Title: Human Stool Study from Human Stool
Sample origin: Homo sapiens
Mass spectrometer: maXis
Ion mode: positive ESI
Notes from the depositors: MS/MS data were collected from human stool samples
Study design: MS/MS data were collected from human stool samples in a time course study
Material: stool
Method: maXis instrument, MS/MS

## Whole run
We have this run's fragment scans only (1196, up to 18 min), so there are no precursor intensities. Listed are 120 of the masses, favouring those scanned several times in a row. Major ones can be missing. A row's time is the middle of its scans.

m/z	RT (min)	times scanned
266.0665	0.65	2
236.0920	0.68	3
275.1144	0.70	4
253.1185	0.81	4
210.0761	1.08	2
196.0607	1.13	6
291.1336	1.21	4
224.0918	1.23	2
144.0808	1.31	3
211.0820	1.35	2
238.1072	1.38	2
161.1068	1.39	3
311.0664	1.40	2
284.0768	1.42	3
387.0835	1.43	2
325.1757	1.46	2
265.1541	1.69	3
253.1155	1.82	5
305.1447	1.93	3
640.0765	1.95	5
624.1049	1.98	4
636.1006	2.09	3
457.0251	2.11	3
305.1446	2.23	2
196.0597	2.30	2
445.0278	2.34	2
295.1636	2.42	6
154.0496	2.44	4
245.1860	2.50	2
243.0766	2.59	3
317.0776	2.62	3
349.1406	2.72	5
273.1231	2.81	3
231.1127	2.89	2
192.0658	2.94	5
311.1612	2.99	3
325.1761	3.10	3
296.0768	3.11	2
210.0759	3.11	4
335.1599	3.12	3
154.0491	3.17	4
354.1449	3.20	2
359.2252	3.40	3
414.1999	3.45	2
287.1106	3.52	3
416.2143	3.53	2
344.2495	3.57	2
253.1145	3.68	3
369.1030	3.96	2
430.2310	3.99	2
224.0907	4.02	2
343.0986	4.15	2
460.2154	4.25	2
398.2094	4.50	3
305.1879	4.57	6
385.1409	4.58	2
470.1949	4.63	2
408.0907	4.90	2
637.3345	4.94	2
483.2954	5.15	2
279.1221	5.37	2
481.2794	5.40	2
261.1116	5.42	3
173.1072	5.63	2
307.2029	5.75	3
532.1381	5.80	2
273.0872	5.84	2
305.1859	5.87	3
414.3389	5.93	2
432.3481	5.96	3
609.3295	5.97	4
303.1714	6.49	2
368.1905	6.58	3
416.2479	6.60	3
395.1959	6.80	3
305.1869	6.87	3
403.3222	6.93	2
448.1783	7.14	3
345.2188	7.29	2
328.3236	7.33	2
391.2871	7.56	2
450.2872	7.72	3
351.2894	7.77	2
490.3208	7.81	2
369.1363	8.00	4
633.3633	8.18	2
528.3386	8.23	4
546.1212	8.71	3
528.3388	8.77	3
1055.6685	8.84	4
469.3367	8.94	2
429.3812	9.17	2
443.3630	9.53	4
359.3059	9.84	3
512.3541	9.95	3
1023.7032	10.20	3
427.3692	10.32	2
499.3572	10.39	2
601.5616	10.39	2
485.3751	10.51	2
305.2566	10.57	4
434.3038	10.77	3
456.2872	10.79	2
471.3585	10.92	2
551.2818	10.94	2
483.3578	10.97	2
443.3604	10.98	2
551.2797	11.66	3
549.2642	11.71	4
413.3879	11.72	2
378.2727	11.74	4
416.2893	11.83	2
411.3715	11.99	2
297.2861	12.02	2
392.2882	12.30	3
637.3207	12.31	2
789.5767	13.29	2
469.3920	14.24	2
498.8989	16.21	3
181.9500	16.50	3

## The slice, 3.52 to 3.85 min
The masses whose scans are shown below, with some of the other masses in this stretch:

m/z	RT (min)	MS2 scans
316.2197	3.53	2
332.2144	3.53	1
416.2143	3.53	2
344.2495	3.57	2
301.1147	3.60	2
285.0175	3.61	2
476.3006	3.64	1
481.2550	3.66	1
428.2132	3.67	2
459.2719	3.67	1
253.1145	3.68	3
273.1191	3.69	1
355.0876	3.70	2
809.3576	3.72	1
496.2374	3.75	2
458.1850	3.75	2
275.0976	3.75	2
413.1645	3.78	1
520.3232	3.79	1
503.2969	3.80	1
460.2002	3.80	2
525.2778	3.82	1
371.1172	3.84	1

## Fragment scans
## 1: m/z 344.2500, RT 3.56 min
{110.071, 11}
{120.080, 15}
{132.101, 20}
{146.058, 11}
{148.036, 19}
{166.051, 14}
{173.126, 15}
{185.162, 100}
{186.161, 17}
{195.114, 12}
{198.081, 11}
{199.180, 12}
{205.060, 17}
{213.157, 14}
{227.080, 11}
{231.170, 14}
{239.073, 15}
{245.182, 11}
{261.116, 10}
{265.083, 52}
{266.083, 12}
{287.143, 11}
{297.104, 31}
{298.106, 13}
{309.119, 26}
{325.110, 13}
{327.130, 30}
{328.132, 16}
Ion formula C17H34N3O4+; adduct and structure open. A better scan would help confirm this. Some main peaks are unassigned, so the spectrum may be mixed.

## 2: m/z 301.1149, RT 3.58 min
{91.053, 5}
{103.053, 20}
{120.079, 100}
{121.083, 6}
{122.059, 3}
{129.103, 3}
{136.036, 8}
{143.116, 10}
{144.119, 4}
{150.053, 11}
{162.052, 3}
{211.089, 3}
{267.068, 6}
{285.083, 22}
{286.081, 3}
Ion C16H17N2O4+, likely [M+H]+ of C16H16N2O4; structure open. A better scan would help confirm this. (p = 0.83).
Peaks:
120.079 C8H10N+
103.053 C8H7+
91.053 C7H7+

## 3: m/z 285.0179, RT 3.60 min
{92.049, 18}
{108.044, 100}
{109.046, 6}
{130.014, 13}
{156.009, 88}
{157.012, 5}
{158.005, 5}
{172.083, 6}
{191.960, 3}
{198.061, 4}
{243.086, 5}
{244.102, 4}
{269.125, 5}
[M+H]+ of C10H9ClN4O2S, probably Sulfachloropyridazine, Nc1ccc(S(=O)(=O)Nc2ccc(Cl)nn2)cc1. (p = 0.72). Class: Benzene and substituted derivatives. A better scan would help confirm this.
Peaks:
108.044 C6H6NO+
92.049 C6H6N+ (piece *c1ccc(N)cc1)
Chance of each structure for C10H9ClN4O2S [M+H]+:
Sulfachloropyridazine, Nc1ccc(S(=O)(=O)Nc2ccc(Cl)nn2)cc1 (0.72)
Sulfaclozine, Nc1ccc(S(=O)(=O)Nc2cncc(Cl)n2)cc1 (0.09)
other (0.19)

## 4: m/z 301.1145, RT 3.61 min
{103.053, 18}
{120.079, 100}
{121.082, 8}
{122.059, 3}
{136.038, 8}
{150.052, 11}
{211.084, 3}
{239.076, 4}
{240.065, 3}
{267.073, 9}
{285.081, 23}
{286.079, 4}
Ion C16H17N2O4+, likely [M+H]+ of C16H16N2O4; structure open. A better scan would help confirm this. (p = 0.78).
Peaks:
136.038 C7H6NO2+
120.079 C8H10N+
103.053 C8H7+

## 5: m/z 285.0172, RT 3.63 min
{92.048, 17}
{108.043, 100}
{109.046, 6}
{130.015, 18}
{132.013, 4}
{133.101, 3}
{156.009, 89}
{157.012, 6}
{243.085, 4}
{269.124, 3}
Tentatively Sulfachloropyridazine, Nc1ccc(S(=O)(=O)Nc2ccc(Cl)nn2)cc1 (C10H9ClN4O2S, [M+H]+). A better scan would help confirm this. (p = 0.59).
Peaks:
132.013 C4H6NO2S+
108.043 C6H6NO+
92.048 C6H6N+
Chance of each structure for C10H9ClN4O2S [M+H]+:
Sulfachloropyridazine, Nc1ccc(S(=O)(=O)Nc2ccc(Cl)nn2)cc1 (0.59)
Sulfaclozine, Nc1ccc(S(=O)(=O)Nc2cncc(Cl)n2)cc1 (0.08)
other (0.33)

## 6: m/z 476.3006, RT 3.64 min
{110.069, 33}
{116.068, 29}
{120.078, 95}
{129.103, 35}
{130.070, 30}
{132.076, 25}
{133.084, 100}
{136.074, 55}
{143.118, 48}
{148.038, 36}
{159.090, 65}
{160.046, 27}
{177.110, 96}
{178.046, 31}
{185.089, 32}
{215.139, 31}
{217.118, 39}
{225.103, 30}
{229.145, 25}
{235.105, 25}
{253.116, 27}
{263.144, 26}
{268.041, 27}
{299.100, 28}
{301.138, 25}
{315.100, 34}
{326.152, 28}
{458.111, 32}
Tentative composition C20H46NO11+. A better scan would help confirm this.

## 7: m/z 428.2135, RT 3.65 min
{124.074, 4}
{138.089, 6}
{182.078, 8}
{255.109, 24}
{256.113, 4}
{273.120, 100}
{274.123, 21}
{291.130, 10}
Ion formula C23H30N3O5+; adduct and structure open. Some main peaks are unassigned, so the spectrum may be mixed.

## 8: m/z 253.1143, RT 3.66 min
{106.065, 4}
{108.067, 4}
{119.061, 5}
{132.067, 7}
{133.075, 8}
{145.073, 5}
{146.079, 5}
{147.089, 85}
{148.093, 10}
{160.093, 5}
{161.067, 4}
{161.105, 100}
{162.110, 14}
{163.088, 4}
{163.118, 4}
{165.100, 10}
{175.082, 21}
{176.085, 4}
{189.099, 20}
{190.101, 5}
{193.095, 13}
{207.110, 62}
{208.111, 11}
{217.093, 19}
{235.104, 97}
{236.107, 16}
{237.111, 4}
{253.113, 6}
Precursor loses H2O to 235.104, 2 H2O to 217.093, CH2O2 to 207.110, CH2O2 + H2O to 189.099.

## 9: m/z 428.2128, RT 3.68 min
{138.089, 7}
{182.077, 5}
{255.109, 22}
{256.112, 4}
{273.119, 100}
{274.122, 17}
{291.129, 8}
Ion formula C23H30N3O5+; adduct and structure open. Some main peaks are unassigned, so the spectrum may be mixed.

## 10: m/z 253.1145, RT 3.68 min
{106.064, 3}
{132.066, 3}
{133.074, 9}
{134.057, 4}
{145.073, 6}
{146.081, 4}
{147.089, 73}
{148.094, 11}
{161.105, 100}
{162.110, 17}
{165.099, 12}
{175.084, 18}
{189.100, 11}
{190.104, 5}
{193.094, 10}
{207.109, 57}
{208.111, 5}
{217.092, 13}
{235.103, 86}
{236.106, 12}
Precursor loses H2O to 235.103, 2 H2O to 217.092, CH2O2 to 207.109, CH2O2 + H2O to 189.100.

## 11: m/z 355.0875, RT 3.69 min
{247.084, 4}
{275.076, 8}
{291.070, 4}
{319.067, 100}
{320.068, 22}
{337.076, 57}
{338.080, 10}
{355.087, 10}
Precursor loses H2O to 337.076, 2 H2O to 319.067. Formula candidates: C16H17ClFN2O4+ 0.31.

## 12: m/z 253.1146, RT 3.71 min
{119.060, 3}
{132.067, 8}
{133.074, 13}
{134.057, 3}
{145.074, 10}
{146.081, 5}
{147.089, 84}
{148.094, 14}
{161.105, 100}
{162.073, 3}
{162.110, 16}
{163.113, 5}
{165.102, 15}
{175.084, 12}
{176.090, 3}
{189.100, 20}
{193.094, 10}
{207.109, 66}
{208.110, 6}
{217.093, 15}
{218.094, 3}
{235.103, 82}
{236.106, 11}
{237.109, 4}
Ion C12H17N2O4+, likely [M+H]+ of C12H16N2O4; structure open.

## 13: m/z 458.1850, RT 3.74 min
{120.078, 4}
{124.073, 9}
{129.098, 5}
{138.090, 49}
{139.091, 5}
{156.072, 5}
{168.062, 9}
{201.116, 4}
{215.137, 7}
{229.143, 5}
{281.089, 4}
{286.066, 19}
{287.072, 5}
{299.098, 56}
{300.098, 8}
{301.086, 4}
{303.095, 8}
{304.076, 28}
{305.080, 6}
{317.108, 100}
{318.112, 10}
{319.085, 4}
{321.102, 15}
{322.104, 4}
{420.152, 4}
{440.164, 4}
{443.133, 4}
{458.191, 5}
Unassigned.

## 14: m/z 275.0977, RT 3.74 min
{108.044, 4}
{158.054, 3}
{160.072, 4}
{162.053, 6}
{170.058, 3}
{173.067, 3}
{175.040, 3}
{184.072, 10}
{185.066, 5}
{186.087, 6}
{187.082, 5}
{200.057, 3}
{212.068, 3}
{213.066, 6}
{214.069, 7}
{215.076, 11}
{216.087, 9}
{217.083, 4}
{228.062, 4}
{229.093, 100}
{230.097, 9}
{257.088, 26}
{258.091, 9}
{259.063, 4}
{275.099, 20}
Appears at about the same time as scan 12, and the two masses fit one molecule, C12H16N2O4, as [M+H]+ there and [M+Na]+ here. The ion is then C12H16N2NaO4+.
Peaks:
275.099 C12H16N2NaO4+ (precursor)
257.088 C12H14N2NaO3+
229.093 C11H14N2NaO2+
217.083 C11H14NaO3+
184.072 C10H11NNaO+
108.044 C6H6NO+

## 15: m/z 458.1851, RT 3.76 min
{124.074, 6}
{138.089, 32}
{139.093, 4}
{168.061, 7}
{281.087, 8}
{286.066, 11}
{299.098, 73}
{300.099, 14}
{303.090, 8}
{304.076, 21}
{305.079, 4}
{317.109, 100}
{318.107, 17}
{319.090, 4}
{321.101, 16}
No annotation.

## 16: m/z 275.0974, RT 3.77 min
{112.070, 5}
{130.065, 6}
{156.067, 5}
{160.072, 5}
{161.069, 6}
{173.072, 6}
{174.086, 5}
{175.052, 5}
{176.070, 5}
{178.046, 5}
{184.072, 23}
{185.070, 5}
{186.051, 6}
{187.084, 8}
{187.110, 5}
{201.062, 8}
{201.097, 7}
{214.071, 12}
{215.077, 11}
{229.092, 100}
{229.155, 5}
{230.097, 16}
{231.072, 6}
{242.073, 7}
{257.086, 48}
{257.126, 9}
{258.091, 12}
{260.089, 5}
Comes out with scan 12, and the two masses fit one molecule, C12H16N2O4, as [M+H]+ there and [M+Na]+ here. The ion is then C12H16N2NaO4+.

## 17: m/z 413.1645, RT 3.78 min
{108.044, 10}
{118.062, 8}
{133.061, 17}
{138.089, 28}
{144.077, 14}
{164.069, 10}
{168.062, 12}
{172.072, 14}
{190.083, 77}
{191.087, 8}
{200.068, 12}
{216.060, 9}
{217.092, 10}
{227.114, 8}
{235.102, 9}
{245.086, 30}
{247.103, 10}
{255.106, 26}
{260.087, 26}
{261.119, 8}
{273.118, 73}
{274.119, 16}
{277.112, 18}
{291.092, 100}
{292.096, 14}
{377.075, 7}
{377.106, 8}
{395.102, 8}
Formula candidates: C21H25N4O3S+ 0.21.

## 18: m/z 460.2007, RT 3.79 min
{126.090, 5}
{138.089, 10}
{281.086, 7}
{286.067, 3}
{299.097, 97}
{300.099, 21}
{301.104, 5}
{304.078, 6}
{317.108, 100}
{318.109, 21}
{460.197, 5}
Unknown.

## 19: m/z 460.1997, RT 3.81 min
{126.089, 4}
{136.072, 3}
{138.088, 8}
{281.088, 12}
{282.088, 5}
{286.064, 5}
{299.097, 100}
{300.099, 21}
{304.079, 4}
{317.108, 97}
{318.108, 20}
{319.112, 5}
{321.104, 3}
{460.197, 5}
No annotation.

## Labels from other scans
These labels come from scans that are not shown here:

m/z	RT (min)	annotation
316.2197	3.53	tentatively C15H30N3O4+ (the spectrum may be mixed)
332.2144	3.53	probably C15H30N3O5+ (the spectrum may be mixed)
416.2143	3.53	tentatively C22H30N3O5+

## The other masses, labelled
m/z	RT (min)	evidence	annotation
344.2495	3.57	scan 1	probably C17H34N3O4+ (the spectrum may be mixed)
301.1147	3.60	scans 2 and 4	probably C16H16N2O4 [M+H]+
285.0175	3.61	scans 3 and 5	likely Sulfachloropyridazine, C10H9ClN4O2S [M+H]+, often an added standard
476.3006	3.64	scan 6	tentatively C20H46NO11+
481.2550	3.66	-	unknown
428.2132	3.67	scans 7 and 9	probably C23H30N3O5+ (the spectrum may be mixed)
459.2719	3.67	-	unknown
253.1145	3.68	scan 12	probably C12H16N2O4 [M+H]+
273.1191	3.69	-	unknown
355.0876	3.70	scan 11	unknown
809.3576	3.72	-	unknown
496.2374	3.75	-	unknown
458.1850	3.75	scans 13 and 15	unknown
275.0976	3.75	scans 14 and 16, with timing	probably [M+Na]+ of the molecule that gives 253.1145 (C12H16N2O4)
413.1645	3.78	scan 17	unknown
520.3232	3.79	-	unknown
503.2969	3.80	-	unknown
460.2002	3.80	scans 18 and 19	unknown
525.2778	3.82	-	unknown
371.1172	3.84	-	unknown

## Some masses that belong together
- At 3.68 min, 2 masses probably come from one molecule, C12H16N2O4: 253.1145 [M+H]+ and 275.0976 [M+Na]+.